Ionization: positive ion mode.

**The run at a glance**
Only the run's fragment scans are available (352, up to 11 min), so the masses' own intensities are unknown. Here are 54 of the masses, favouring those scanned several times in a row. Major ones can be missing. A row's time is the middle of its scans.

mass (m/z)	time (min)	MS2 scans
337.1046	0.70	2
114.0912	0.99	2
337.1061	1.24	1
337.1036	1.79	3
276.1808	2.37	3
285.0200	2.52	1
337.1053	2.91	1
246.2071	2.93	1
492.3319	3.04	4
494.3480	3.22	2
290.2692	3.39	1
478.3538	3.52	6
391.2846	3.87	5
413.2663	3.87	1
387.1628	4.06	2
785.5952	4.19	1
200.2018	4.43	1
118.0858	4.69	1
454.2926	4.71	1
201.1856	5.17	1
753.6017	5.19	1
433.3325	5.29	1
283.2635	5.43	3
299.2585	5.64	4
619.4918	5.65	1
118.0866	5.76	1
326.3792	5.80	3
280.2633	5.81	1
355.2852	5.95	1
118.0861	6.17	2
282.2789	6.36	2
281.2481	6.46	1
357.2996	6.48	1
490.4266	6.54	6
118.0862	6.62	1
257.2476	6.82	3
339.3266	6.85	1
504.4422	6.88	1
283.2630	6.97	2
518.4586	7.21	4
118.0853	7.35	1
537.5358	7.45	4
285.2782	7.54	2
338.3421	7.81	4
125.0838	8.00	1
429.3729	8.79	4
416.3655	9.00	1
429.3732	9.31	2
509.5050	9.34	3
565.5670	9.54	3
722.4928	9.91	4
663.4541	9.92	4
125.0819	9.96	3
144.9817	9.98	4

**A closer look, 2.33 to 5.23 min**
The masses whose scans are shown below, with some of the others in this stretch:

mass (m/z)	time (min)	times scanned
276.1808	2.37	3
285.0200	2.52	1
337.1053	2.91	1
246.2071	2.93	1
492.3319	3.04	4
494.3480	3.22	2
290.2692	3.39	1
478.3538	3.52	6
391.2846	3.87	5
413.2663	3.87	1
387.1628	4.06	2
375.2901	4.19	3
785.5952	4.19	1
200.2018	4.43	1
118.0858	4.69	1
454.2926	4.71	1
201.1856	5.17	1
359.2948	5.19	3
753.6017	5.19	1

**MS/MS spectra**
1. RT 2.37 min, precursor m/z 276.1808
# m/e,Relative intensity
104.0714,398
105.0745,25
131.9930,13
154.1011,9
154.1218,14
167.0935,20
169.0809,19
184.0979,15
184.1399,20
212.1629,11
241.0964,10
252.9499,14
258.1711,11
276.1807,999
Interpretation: Ion formula probably C13H26NO5+.
Peak assignments:
  m/z 104.0714 C4H10NO2+
  m/z 276.1807 precursor

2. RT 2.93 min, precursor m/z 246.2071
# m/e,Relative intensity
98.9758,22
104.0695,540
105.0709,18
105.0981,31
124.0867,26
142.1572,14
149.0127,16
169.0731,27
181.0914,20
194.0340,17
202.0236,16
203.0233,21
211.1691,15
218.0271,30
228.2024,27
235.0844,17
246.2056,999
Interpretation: Ion C13H28NO3+, likely [M+H]+ of C13H27NO3; structure open. Likely class: Carboxylic acids and derivatives. A better scan would help confirm this.
Peak assignments:
  m/z 104.0695 C4H10NO2+
  m/z 246.2056 precursor

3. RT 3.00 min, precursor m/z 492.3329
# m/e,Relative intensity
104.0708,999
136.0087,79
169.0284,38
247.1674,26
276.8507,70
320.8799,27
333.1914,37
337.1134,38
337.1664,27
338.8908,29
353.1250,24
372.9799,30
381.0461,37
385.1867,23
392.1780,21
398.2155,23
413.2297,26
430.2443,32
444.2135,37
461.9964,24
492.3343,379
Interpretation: Ion formula probably C28H46NO6+. A better scan would help confirm this.
Peak assignments:
  m/z 104.0708 C4H10NO2+
  m/z 492.3343 precursor

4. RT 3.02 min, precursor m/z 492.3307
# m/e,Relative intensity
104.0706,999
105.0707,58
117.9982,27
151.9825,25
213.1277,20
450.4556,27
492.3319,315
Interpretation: Ion formula probably C28H46NO6+. A better scan would help confirm this.
Peak assignments:
  m/z 104.0706 C4H10NO2+
  m/z 105.0707 C8H9+
  m/z 492.3319 precursor

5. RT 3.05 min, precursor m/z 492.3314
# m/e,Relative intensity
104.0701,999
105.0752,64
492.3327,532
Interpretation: Ion formula probably C28H46NO6+. Likely class: Steroids and steroid derivatives.
Peak assignments:
  m/z 104.0701 C4H10NO2+
  m/z 492.3327 precursor

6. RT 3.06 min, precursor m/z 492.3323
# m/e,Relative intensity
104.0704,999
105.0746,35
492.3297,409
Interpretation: Ion formula probably C28H46NO6+. Likely class: Steroids and steroid derivatives.
Peak assignments:
  m/z 104.0704 C4H10NO2+
  m/z 492.3297 precursor

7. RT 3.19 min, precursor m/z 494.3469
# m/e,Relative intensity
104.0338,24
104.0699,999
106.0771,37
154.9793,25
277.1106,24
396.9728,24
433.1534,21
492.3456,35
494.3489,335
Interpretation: Ion formula probably C28H48NO6+.
Peak assignments:
  m/z 104.0699 C4H10NO2+

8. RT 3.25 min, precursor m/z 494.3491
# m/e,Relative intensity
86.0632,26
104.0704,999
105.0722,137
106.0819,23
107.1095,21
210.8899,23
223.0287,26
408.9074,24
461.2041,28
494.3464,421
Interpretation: By mass alone: 104.0704 C4H10NO2+. Ranked ion formulas (unconfirmed): C28H48NO6+, score 0.13.

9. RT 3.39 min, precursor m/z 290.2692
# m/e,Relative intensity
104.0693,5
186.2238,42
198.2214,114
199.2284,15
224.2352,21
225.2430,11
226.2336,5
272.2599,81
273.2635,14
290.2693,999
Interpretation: Tentatively 2-(dodecylamino)-2-(hydroxymethyl)propane-1,3-diol, CCCCCCCCCCCCNC(CO)(CO)CO or a related isomer (C16H35NO3, [M+H]+). Likely class: Organonitrogen compounds.
Peak assignments:
  m/z 198.2214 C13H28N+ (C3H8O3 lost)
  m/z 272.2599 C16H34NO2+ (H2O lost)
  m/z 290.2693 precursor

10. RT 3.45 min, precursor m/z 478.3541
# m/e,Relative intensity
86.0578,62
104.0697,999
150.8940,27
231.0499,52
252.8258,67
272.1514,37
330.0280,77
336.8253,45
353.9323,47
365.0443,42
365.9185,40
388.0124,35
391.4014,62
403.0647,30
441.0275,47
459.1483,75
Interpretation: Ion formula probably C28H48NO5+.
Ranked candidates for C28H47NO5 [M+H]+:
  CCOC(=O)CNC(=O)CCC(C)C1CCC2C3C(O)CC4CC(O)CCC4(C)C3CCC12C 0.08
  gamma-aminobutyroursodeoxycholic acid, CC(CCC(=O)NCCCC(=O)O)C1CCC2C3C(O)CC4CC(O)CCC4(C)C3CCC12C 0.07
  CC(CNC(=O)CCC(C)C1CCC2C3C(O)CC4CC(O)CCC4(C)C3CCC12C)C(=O)O 0.06
  COC(=O)CCNC(=O)CCC(C)C1CCC2C3C(O)CC4CC(O)CCC4(C)C3CCC12C 0.06
  not listed 0.73
Peak assignments:
  m/z 104.0697 C4H10NO2+

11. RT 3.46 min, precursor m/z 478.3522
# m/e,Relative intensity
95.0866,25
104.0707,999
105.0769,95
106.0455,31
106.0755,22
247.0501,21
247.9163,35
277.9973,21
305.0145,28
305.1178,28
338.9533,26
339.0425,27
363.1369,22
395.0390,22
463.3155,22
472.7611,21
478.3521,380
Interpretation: Ion formula probably C28H48NO5+. Likely class: Steroids and steroid derivatives.
Ranked candidates for C28H47NO5 [M+H]+:
  CCOC(=O)CNC(=O)CCC(C)C1CCC2C3C(O)CC4CC(O)CCC4(C)C3CCC12C 0.07
  CCOC(=O)CNC(=O)CCC(C)C1CCC2C3CCC4CC(O)CCC4(C)C3CC(O)C12C 0.07
  COC(=O)CCNC(=O)CCC(C)C1CCC2C3C(O)CC4CC(O)CCC4(C)C3CCC12C 0.04
  CC(CC(=O)O)NC(=O)CCC(C)C1CCC2C3C(O)CC4CC(O)CCC4(C)C3CCC12C 0.04
  not listed 0.78
Peak assignments:
  m/z 104.0707 C4H10NO2+
  m/z 478.3521 precursor

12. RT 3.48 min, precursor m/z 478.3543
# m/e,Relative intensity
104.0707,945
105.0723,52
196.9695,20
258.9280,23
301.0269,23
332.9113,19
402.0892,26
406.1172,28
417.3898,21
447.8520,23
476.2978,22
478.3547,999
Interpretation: Ion formula probably C28H48NO5+. Likely class: Steroids and steroid derivatives.
Ranked candidates for C28H47NO5 [M+H]+:
  CCOC(=O)CNC(=O)CCC(C)C1CCC2C3C(O)CC4CC(O)CCC4(C)C3CCC12C 0.06
  CCOC(=O)CNC(=O)CCC(C)C1CCC2C3CCC4CC(O)CCC4(C)C3CC(O)C12C 0.05
  gamma-aminobutyroursodeoxycholic acid, CC(CCC(=O)NCCCC(=O)O)C1CCC2C3C(O)CC4CC(O)CCC4(C)C3CCC12C 0.04
  not listed 0.85
Peak assignments:
  m/z 104.0707 C4H10NO2+
  m/z 478.3547 precursor

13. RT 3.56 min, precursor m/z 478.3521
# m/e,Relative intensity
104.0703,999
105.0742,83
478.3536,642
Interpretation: Ion formula probably C28H48NO5+. Likely class: Steroids and steroid derivatives.
Ranked candidates for C28H47NO5 [M+H]+:
  CCOC(=O)CNC(=O)CCC(C)C1CCC2C3CCC4CC(O)CCC4(C)C3CC(O)C12C 0.05
  CCOC(=O)CNC(=O)CCC(C)C1CCC2C3C(O)CC4CC(O)CCC4(C)C3CCC12C 0.05
  COC(=O)CCNC(=O)CCC(C)C1CCC2C3C(O)CC4CC(O)CCC4(C)C3CCC12C 0.03
  not listed 0.87
Peak assignments:
  m/z 104.0703 C4H10NO2+
  m/z 478.3536 precursor

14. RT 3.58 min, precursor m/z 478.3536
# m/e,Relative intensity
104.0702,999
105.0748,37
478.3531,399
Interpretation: Ion formula probably C28H48NO5+. Likely class: Steroids and steroid derivatives.
Ranked candidates for C28H47NO5 [M+H]+:
  CCOC(=O)CNC(=O)CCC(C)C1CCC2C3CCC4CC(O)CCC4(C)C3CC(O)C12C 0.05
  CCOC(=O)CNC(=O)CCC(C)C1CCC2C3C(O)CC4CC(O)CCC4(C)C3CCC12C 0.05
  COC(=O)CCNC(=O)CCC(C)C1CCC2C3C(O)CC4CC(O)CCC4(C)C3CCC12C 0.03
  not listed 0.87
Peak assignments:
  m/z 104.0702 C4H10NO2+
  m/z 478.3531 precursor

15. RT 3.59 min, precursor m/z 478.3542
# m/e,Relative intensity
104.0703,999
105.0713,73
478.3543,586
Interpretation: Ion formula probably C28H48NO5+. A better scan would help confirm this.
Ranked candidates for C28H47NO5 [M+H]+:
  CCOC(=O)CNC(=O)CCC(C)C1CCC2C3C(O)CC4CC(O)CCC4(C)C3CCC12C 0.05
  CCOC(=O)CNC(=O)CCC(C)C1CCC2C3CCC4CC(O)CCC4(C)C3CC(O)C12C 0.05
  COC(=O)CCNC(=O)CCC(C)C1CCC2C3C(O)CC4CC(O)CCC4(C)C3CCC12C 0.03
  CC(CC(=O)O)NC(=O)CCC(C)C1CCC2C3C(O)CC4CC(O)CCC4(C)C3CCC12C 0.03
  not listed 0.84
Peak assignments:
  m/z 104.0703 C4H10NO2+
  m/z 478.3543 precursor

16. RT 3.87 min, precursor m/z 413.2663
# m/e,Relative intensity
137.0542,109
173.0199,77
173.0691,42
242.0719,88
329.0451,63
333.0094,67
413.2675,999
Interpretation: Ion formula probably C24H38NaO4+. A better scan would help confirm this.

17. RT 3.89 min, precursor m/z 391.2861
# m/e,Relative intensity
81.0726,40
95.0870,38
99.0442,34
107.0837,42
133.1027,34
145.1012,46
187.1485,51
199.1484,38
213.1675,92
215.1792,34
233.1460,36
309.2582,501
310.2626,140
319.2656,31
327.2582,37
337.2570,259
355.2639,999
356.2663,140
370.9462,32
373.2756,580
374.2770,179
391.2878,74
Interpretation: Tentatively 12-Ketolithocholic acid, CC(CCC(=O)O)C1CCC2C3CCC4CC(O)CCC4(C)C3CC(=O)C12C (C24H38O4, [M+H]+). Likely class: Steroids and steroid derivatives.
Ranked candidates for C24H38O4 [M+H]+:
  12-Ketolithocholic acid, CC(CCC(=O)O)C1CCC2C3CCC4CC(O)CCC4(C)C3CC(=O)C12C 0.58
  CC(CCC(=O)O)C1CCC2C3CCC4CCCCC4(C)C3C(=O)C(O)C12C 0.07
  3beta-Hydroxy-11-oxo-5beta-cholan-24-oic Acid, CC(CCC(=O)O)C1CCC2C3CCC4CC(O)CCC4(C)C3C(=O)CC12C 0.04
  3a,7k-chenodeoxy-cholic-acid, CC(CCC(=O)O)C1CCC2C3C(=O)CC4CC(O)CCC4(C)C3CCC12C 0.04
  7beta-Hydroxy-12-oxo-5beta-cholan-24-oic Acid, CC(CCC(=O)O)C1CCC2C3C(O)CC4CCCCC4(C)C3CC(=O)C12C 0.04
  not listed 0.23
Peak assignments:
  m/z 145.1012 C11H13+
  m/z 187.1485 C14H19+
  m/z 309.2582 C23H33+
  m/z 355.2639 C24H35O2+ (2 H2O lost)
  m/z 373.2756 C24H37O3+ (H2O lost)
  m/z 391.2878 precursor

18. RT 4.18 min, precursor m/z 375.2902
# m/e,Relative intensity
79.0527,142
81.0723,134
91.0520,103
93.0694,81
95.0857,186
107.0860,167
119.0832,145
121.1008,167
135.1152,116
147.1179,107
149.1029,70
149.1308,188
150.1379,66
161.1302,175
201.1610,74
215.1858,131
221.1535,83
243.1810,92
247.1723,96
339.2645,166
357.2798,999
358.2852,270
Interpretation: Ion formula C24H39O3+; adduct and structure open.

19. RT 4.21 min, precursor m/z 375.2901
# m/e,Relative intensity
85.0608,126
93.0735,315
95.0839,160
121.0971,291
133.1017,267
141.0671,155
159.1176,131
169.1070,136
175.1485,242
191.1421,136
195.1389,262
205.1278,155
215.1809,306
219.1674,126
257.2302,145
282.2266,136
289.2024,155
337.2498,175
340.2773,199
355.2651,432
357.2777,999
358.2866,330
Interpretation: Ion formula C24H39O3+; adduct and structure open.

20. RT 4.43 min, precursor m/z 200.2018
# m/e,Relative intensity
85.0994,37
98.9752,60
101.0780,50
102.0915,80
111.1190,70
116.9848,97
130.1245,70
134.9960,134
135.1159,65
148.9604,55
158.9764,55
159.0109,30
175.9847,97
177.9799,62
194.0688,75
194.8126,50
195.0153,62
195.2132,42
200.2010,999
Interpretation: Ion formula probably C12H26NO+. A better scan would help confirm this.

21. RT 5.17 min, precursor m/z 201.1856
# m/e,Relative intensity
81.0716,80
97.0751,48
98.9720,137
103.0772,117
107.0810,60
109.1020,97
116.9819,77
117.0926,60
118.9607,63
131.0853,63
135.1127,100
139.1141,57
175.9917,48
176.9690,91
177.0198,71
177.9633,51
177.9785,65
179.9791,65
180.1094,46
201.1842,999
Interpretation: Ion formula C12H25O2+; adduct and structure open. A better scan would help confirm this.

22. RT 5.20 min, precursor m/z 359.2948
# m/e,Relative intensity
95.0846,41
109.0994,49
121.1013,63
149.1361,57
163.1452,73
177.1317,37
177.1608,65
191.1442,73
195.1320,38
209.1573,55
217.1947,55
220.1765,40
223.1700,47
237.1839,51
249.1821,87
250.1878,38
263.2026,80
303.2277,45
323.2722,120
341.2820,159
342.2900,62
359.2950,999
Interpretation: Likely Lithocholic acid, CC(CCC(=O)O)C1CCC2C3CCC4CC(O)CCC4(C)C3CCC12C or a close isomer (C24H40O3, [M+H-H2O]+).

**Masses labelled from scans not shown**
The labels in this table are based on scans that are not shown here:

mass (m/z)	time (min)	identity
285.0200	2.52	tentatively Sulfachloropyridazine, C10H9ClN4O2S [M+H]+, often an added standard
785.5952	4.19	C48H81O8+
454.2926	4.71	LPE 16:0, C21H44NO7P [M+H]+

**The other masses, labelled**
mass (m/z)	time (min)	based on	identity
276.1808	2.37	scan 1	tentatively C13H26NO5+
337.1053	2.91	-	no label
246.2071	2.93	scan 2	probably C13H27NO3 [M+H]+
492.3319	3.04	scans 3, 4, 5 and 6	tentatively C28H46NO6+
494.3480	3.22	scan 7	tentatively C28H48NO6+
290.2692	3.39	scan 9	tentatively 2-(dodecylamino)-2-(hydroxymethyl)propane-1,3-diol or an isomer, C16H35NO3 [M+H]+, usually a lab contaminant
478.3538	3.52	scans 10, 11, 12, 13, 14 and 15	tentatively C28H48NO5+
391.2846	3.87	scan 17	tentatively 12-Ketolithocholic acid, C24H38O4 [M+H]+
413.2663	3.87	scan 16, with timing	probably [M+Na]+ of the molecule that gives 391.2846 (tentatively 12-Ketolithocholic acid)
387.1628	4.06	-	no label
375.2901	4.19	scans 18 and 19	probably C24H39O3+
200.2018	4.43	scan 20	tentatively C12H26NO+
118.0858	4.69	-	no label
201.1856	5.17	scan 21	probably C12H25O2+
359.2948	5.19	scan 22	likely Lithocholic acid or an isomer, C24H40O3 [M+H-H2O]+
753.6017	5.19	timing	probably [2M+H]+ of the molecule that gives 359.2948 (likely Lithocholic acid or an isomer)

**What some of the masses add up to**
- At 3.87 min, 2 masses probably come from one molecule, tentatively 12-Ketolithocholic acid (C24H38O4): 391.2846 [M+H]+ and 413.2663 [M+Na]+.
- At 5.19 min, 2 masses probably come from one molecule, likely Lithocholic acid or an isomer (C24H40O3): 359.2948 [M+H-H2O]+ and 753.6017 [2M+H]+.